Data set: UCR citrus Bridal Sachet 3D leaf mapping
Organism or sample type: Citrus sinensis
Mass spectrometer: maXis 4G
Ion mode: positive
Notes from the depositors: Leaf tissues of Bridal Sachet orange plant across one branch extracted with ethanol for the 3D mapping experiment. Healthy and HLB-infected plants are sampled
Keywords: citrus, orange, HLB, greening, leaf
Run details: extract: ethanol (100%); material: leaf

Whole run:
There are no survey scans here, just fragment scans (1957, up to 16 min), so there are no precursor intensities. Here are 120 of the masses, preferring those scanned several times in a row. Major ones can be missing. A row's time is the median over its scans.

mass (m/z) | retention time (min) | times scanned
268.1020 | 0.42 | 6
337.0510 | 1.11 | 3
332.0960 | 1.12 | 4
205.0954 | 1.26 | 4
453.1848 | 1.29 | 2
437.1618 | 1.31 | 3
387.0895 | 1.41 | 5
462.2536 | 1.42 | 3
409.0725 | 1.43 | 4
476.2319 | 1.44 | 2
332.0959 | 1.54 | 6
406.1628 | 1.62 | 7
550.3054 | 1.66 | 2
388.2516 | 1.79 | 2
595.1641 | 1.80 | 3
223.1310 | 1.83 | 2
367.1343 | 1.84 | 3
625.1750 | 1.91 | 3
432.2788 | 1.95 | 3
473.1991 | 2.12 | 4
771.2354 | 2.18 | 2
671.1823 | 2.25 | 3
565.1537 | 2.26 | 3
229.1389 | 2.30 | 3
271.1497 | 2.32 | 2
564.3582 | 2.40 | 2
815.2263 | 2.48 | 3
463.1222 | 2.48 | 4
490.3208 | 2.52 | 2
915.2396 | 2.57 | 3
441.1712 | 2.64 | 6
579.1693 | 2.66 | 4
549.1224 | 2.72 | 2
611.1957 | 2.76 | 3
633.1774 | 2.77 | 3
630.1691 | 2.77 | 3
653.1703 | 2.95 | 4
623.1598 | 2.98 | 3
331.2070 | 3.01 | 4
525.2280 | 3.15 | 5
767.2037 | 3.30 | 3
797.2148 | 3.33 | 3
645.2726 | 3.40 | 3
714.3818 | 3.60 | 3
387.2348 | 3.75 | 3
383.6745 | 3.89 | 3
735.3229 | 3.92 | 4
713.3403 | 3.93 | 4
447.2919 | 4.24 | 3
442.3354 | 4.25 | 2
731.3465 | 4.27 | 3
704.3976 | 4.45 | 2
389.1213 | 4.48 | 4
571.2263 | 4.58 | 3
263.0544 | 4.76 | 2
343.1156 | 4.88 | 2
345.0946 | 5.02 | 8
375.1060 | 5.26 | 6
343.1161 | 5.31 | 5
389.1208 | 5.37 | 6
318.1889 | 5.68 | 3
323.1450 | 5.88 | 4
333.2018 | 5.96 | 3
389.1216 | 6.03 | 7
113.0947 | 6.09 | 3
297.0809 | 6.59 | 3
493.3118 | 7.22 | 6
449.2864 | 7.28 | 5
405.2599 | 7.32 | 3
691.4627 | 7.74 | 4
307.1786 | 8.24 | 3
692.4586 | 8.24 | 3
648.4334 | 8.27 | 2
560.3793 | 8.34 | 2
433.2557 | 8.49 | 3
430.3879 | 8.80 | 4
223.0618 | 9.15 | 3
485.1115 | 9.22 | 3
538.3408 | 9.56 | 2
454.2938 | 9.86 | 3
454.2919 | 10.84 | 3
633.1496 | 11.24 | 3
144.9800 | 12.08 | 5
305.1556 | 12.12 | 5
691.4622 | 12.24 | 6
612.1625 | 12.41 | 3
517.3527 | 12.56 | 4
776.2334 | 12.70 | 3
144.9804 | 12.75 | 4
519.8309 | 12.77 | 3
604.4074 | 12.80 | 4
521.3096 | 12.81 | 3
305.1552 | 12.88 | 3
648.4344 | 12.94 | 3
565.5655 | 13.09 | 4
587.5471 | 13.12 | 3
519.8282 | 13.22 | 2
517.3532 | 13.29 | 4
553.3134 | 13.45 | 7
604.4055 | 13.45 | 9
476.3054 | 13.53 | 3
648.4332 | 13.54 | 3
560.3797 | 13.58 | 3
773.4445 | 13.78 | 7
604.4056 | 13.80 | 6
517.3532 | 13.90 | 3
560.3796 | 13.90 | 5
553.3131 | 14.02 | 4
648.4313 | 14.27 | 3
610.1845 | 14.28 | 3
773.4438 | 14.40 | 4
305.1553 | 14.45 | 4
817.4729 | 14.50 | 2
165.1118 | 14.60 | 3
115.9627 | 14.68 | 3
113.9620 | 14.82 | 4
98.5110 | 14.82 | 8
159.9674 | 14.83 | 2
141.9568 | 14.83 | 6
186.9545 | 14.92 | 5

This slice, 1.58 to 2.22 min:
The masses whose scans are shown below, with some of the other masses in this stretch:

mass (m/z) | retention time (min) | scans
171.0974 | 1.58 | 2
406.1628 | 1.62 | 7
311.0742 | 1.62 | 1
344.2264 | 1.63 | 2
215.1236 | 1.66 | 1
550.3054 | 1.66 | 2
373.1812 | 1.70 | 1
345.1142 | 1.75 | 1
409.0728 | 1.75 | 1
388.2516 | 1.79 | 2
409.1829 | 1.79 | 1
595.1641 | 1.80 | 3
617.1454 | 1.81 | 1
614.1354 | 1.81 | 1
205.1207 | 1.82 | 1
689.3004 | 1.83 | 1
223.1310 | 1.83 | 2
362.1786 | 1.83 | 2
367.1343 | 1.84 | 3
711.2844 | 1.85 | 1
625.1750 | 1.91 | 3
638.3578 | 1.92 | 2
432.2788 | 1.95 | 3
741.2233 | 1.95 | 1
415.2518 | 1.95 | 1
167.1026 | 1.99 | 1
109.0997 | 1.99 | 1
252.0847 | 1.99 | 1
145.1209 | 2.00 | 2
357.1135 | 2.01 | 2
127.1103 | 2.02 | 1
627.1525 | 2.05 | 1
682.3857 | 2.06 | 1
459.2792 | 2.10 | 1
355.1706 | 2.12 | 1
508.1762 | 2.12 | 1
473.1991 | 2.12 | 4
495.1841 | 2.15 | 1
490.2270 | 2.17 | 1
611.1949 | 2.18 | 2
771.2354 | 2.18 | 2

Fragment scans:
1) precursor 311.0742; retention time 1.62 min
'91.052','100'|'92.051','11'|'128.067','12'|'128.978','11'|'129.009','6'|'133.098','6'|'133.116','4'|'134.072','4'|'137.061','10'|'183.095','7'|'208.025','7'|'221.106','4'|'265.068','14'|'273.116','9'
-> Best ion formula, uncertain: C14H15O8+. This scan alone may not settle the call. Much of the strong signal is not assigned to this ion.

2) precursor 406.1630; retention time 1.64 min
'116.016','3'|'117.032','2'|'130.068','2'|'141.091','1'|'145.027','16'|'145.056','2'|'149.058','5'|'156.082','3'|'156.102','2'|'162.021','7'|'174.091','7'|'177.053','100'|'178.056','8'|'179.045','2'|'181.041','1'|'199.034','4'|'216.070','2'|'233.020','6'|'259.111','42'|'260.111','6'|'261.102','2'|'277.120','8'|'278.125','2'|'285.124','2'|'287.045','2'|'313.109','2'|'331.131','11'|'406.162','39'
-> Best ion formula, uncertain: C24H24NO5+. This scan alone may not settle the call.
Peak assignments:
  406.162 precursor
  331.131 C22H19O3+ loss of C2H5NO2
  277.120 C19H17O2+ loss of C5H7NO3
  259.111 C19H15O+ loss of C5H9NO4
  177.053 C10H9O3+
  174.091 C11H12NO+
  149.058 C9H9O2+
  145.027 C9H5O2+

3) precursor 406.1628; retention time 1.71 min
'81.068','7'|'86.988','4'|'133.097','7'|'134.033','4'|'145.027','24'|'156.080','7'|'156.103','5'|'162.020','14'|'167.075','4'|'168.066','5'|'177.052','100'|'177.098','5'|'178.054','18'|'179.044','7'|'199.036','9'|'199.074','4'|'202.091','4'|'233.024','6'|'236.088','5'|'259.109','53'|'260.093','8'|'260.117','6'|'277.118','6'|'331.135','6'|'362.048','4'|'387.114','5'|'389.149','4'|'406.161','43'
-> Best ion formula, uncertain: C24H24NO5+. This scan alone may not settle the call.

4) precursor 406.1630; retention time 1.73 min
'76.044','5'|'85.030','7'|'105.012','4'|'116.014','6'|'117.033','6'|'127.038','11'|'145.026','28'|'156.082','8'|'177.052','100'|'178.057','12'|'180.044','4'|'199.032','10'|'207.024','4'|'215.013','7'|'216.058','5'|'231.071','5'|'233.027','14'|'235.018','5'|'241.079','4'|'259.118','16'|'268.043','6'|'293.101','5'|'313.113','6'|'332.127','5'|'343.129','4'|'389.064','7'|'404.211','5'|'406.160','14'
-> Best ion formula, uncertain: C24H24NO5+. Much of the strong signal is not assigned to this ion.

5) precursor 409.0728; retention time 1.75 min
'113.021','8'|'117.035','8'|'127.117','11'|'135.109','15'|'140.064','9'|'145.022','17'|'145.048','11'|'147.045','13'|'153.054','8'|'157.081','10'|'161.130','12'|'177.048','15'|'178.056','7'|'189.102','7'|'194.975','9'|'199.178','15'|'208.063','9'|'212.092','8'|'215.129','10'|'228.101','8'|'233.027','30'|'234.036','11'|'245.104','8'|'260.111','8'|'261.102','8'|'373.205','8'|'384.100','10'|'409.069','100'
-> Best ion formula, uncertain: C16H18NaO11+. This scan alone may not settle the call.

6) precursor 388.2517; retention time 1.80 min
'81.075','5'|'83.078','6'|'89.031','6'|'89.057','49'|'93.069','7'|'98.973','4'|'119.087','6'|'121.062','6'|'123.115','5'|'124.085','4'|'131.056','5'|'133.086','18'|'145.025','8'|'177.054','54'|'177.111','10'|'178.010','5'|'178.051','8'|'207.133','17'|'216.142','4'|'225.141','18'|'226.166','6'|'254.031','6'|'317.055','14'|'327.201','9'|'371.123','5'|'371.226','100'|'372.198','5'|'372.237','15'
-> [M+NH4]+ of C16H34O9, probably Octaethylene glycol, OCCOCCOCCOCCOCCOCCOCCOCCO. Likely class: Organooxygen compounds. This scan alone may not settle the call.
Chance of each structure for C16H34O9 [M+NH4]+:
  Octaethylene glycol, OCCOCCOCCOCCOCCOCCOCCOCCO (85%)
  something else (15%)
Peak assignments:
  371.226 C16H35O9+ loss of NH3
  327.201 C14H31O8+ (piece *OCCOCCOCCOCCOCCOCCOCCO)
  177.111 C8H17O4+ (piece *CCOCCOCCOCCO)
  177.054 C10H9O3+
  133.086 C6H13O3+ (piece *CCOCCOCCO)
  123.115 C9H15+
  93.069 C7H9+

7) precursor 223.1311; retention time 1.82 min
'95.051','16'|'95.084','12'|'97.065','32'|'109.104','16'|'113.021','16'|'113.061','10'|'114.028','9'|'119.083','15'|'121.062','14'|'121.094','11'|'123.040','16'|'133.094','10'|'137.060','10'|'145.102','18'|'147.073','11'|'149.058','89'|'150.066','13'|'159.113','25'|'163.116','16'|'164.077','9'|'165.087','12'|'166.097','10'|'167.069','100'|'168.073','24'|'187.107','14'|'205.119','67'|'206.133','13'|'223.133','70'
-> Composition C13H19O3+; not identified further. This scan alone may not settle the call.

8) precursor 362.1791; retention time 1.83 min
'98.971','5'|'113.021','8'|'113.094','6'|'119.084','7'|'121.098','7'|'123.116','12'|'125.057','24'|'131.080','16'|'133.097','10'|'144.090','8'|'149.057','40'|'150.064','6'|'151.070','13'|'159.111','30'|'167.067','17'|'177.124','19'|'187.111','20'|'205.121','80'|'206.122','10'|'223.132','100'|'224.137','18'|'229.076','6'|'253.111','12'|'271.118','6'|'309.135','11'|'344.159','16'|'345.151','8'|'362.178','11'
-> Best ion formula, uncertain: C16H28NO8+. Another ion of the same compound would help confirm this.

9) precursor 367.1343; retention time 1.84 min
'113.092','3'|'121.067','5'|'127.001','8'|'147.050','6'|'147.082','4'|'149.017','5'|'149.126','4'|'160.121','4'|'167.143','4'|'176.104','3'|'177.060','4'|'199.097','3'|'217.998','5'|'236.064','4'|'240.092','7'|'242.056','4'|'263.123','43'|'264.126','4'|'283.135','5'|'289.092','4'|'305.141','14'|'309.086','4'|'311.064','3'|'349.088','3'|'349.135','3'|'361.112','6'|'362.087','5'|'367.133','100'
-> Composition C16H24NaO8+; not identified further. This scan alone may not settle the call.

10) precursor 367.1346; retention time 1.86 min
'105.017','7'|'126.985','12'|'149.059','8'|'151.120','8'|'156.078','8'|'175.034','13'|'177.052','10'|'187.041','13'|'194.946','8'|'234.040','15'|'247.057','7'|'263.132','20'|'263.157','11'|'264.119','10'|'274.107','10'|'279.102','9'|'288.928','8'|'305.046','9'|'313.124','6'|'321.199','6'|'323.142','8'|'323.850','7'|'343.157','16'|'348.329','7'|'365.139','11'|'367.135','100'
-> Composition C16H24NaO8+; not identified further. This scan alone may not settle the call.

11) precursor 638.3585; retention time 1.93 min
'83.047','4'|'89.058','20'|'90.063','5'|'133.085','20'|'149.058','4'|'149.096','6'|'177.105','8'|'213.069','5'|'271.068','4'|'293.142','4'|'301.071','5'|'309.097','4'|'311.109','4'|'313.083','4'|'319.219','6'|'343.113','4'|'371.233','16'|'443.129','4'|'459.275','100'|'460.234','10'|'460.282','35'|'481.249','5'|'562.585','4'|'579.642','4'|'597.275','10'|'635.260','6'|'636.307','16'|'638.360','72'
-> Ion C26H56NO16+, likely [M+NH4]+ of C26H52O16; structure open. Likely class: Organooxygen compounds. This scan alone may not settle the call.
Chance of each structure for C26H52O16 [M+NH4]+:
  OCCOCCOCCOCCOCCOCCOCCOCCOCCOCCOC1OC(CO)C(O)C(O)C1O (in silico) (19%)
  something else (81%)
Peak assignments:
  638.360 precursor
  460.234 C18H38NO12+ loss of C8H18O4
  459.275 C20H43O11+ loss of C6H13NO5
  309.097 C15H17O7+
  301.071 C16H13O6+
  213.069 C17H9+
  149.096 C10H13O+
  149.058 C9H9O2+
  133.085 C6H13O3+

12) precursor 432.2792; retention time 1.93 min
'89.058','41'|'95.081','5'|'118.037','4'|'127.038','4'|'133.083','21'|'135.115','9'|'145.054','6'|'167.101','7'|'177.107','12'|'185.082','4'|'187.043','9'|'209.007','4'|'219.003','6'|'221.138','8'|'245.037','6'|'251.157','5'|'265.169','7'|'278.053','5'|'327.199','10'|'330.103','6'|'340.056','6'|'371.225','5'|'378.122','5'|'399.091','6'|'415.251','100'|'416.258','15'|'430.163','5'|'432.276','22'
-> [M+NH4]+ of C18H38O10, probably Nonaethylene glycol, OCCOCCOCCOCCOCCOCCOCCOCCOCCO. This scan alone may not settle the call.
Chance of each structure for C18H38O10 [M+NH4]+:
  Nonaethylene glycol, OCCOCCOCCOCCOCCOCCOCCOCCOCCO (79%)
  something else (21%)
Peak assignments:
  432.276 precursor
  415.251 C18H39O10+ loss of NH3
  371.225 C16H35O9+ (piece *OCCOCCOCCOCCOCCOCCOCCOCCO)
  327.199 C14H31O8+ (piece *OCCOCCOCCOCCOCCOCCOCCO)
  221.138 C10H21O5+ (piece *CCOCCOCCOCCOCCO)
  187.043 C4H11O8+
  135.115 C10H15+
  127.038 C6H7O3+
  89.058 C4H9O2+ (piece *CCOCCO)

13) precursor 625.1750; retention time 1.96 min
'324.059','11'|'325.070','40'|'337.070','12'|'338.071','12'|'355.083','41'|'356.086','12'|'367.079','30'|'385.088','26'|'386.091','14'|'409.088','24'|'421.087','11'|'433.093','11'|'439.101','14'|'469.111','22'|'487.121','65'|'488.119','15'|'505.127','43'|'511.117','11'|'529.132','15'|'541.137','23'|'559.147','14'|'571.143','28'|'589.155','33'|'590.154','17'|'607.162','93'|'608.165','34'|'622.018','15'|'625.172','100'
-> Composition C28H33O16+; not identified further. This scan alone may not settle the call.
Peak assignments:
  625.172 precursor
  607.162 C28H31O15+ loss of H2O
  589.155 C28H29O14+ loss of 2 H2O
  571.143 C28H27O13+ loss of 3 H2O
  559.147 C27H27O13+
  529.132 C26H25O12+
  511.117 C26H23O11+
  487.121 C24H23O11+ loss of C4H10O5
  433.093 C17H21O13+ loss of C11H12O3
  385.088 C20H17O8+
  367.079 C20H15O7+
  355.083 C12H19O12+
  337.070 C19H13O6+
  325.070 C18H13O6+

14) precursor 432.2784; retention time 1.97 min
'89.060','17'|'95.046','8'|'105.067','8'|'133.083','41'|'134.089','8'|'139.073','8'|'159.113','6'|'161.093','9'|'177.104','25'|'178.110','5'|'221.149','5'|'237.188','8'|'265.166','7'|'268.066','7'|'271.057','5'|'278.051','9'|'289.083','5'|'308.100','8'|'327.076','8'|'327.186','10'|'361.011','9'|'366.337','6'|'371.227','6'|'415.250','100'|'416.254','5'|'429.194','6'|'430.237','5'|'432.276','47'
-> [M+NH4]+ of C18H38O10, probably Nonaethylene glycol, OCCOCCOCCOCCOCCOCCOCCOCCOCCO. This scan alone may not settle the call.
Chance of each structure for C18H38O10 [M+NH4]+:
  Nonaethylene glycol, OCCOCCOCCOCCOCCOCCOCCOCCOCCO (81%)
  something else (19%)
Peak assignments:
  432.276 precursor
  415.250 C18H39O10+ loss of NH3
  371.227 C16H35O9+ (piece *OCCOCCOCCOCCOCCOCCOCCOCCO)
  89.060 C4H9O2+ (piece *CCOCCO)

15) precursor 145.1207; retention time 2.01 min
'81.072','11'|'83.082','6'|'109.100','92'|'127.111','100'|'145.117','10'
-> Best ion formula, uncertain: C8H17O2+. This scan alone may not settle the call.
Peak assignments:
  127.111 C8H15O+ loss of H2O
  109.100 C8H13+ loss of 2 H2O

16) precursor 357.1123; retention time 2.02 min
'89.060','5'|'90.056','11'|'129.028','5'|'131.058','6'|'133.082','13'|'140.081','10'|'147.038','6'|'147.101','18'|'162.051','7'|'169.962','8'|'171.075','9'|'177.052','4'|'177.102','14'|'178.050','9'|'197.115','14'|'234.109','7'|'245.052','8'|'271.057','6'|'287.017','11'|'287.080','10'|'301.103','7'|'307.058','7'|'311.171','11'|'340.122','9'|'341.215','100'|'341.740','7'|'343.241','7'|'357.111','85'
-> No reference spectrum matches. No formula scored well. Fragments with one fitting formula: 90.056 C3H8NO2+, 89.060 C4H9O2+.

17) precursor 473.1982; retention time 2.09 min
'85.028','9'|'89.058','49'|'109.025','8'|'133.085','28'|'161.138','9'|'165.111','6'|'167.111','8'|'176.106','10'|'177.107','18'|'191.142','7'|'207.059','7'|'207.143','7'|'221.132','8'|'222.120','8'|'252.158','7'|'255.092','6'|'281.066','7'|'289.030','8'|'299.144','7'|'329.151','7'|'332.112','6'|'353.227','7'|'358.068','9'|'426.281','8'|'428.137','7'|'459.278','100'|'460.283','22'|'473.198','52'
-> Best ion formula, uncertain: C22H33O11+. This scan alone may not settle the call. Much of the strong signal is not assigned to this ion.

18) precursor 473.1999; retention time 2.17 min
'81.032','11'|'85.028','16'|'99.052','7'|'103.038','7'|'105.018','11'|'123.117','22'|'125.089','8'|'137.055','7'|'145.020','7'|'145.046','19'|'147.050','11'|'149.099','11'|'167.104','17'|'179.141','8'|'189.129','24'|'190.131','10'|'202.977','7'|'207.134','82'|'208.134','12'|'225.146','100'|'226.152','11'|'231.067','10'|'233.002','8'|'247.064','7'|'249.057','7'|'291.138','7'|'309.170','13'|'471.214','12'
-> Best ion formula, uncertain: C22H33O11+. This scan alone may not settle the call. Much of the strong signal is not assigned to this ion.

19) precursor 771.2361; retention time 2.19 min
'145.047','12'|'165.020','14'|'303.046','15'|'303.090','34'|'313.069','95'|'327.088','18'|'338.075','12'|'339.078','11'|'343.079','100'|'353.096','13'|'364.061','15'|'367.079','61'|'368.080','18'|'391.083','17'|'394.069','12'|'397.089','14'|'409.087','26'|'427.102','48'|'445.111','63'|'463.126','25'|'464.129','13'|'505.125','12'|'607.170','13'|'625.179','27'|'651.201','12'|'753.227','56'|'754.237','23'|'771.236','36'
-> [M+H]+ of C34H42O20; a weak lead is 7-O-[alpha-rhamnosyl-(1->2)-glucosyl]isoscoparin, COc1cc(-c2cc(=O)c3c(O)c(C4OC(CO)C(O)C(O)C4O)c(OC4OC(CO)C(O)C(O)C4OC4OC(C)C(O)C(O)C4O)cc3o2)ccc1O or something close to it. Likely class: Flavonoids.
Peak assignments:
  771.236 precursor
  625.179 C28H33O16+ loss of C6H10O4
  607.170 C21H35O20+ loss of C13H8
  505.125 C13H29O20+
  445.111 C22H21O10+
  427.102 C22H19O9+
  397.089 C21H17O8+
  391.083 C15H19O12+
  367.079 C20H15O7+
  343.079 C18H15O7+
  313.069 C17H13O6+
  303.090 C9H19O11+
  303.046 C15H11O7+

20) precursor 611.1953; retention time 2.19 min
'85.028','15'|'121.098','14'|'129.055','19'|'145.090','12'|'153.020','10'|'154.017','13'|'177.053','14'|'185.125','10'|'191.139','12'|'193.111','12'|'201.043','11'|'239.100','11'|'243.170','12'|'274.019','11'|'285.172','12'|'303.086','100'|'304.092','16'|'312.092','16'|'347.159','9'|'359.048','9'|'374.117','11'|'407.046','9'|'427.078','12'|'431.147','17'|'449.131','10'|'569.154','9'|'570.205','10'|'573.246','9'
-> Likely Hesperidin, COc1ccc(C2CC(=O)c3c(O)cc(OC4OC(COC5OC(C)C(O)C(O)C5O)C(O)C(O)C4O)cc3O2)cc1O or a close isomer (C28H34O15, [M+H]+). Likely class: Flavonoids. This scan alone may not settle the call.
Chance of each structure for C28H34O15 [M+H]+:
  Hesperidin, COc1ccc(C2CC(=O)c3c(O)cc(OC4OC(COC5OC(C)C(O)C(O)C5O)C(O)C(O)C4O)cc3O2)cc1O (10%)
  COc1ccc(C2CC(=O)c3c(O)cc(OC4OC(C)C(O)C(O)C4OC4OC(CO)C(O)C(O)C4O)cc3O2)cc1O (7%)
  COc1cc(O)cc(C2CC(=O)c3c(O)cc(OC4OC(CO)C(O)C(O)C4OC4OC(C)C(O)C(O)C4O)cc3O2)c1 (5%)
  Neohesperidin, COc1ccc(C2CC(=O)c3c(O)cc(OC4OC(CO)C(O)C(O)C4OC4OC(C)C(O)C(O)C4O)cc3O2)cc1O (4%)
  something else (74%)
Peak assignments:
  431.147 C26H23O6+
  407.046 C14H15O14+
  303.086 C16H15O6+
  177.053 C10H9O3+
  129.055 C6H9O3+
  85.028 C4H5O2+

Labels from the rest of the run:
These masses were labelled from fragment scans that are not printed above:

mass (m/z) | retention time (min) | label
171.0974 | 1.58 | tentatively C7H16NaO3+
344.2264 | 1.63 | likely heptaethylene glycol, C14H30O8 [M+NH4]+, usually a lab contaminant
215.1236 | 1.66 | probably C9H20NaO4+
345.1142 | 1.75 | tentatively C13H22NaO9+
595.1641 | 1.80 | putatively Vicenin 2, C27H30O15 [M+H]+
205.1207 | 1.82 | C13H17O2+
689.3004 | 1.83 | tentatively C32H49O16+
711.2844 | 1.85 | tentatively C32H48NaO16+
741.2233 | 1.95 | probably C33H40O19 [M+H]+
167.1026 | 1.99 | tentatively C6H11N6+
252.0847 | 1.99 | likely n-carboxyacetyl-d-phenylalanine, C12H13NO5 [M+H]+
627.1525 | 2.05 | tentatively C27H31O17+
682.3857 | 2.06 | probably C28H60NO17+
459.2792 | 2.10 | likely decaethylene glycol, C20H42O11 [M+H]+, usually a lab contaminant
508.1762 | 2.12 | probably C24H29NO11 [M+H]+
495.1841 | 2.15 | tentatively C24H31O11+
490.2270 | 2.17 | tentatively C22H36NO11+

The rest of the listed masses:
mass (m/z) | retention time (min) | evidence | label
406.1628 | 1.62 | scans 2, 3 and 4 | tentatively C24H24NO5+
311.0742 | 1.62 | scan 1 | tentatively C14H15O8+ (the spectrum may be mixed)
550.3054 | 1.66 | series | likely an ethoxylated polymer, in a series 44.026 Da apart in neutral mass
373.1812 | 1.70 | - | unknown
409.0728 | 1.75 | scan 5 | tentatively C16H18NaO11+
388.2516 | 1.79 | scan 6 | likely Octaethylene glycol, C16H34O9 [M+NH4]+, usually a lab contaminant
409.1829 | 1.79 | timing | probably [M+K]+ of the molecule that gives 388.2516 (likely Octaethylene glycol), usually a lab contaminant
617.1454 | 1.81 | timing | probably [M+Na]+ of the molecule that gives 595.1641 (putatively Vicenin 2)
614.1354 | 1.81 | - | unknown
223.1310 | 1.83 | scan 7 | probably C13H19O3+
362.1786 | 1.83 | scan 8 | tentatively C16H28NO8+
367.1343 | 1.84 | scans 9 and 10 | probably C16H24NaO8+
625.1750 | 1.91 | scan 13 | probably C28H33O16+
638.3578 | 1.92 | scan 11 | probably C26H52O16 [M+NH4]+
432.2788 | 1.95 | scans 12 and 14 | likely Nonaethylene glycol, C18H38O10 [M+NH4]+, usually a lab contaminant
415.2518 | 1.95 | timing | probably [M+H]+ of the molecule that gives 432.2788 (likely Nonaethylene glycol), usually a lab contaminant
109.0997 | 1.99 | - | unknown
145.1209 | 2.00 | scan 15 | tentatively C8H17O2+
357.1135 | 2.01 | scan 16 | unknown
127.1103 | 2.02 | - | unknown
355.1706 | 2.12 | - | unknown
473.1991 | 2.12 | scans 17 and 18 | tentatively C22H33O11+ (the spectrum may be mixed)
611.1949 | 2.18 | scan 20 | likely Hesperidin or an isomer, C28H34O15 [M+H]+
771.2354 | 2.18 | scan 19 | tentatively 7-O-[alpha-rhamnosyl-(1->2)-glucosyl]isoscoparin or an isomer, C34H42O20 [M+H]+

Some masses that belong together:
- At 1.79 min, 2 masses probably come from one molecule, likely Octaethylene glycol (C16H34O9), usually a lab contaminant: 388.2516 [M+NH4]+ and 409.1829 [M+K]+.
- At 1.80 min, 2 masses probably come from one molecule, putatively Vicenin 2 (C27H30O15): 595.1641 [M+H]+ and 617.1454 [M+Na]+.
- At 1.95 min, 2 masses probably come from one molecule, likely Nonaethylene glycol (C18H38O10), usually a lab contaminant: 432.2788 [M+NH4]+ and 415.2518 [M+H]+.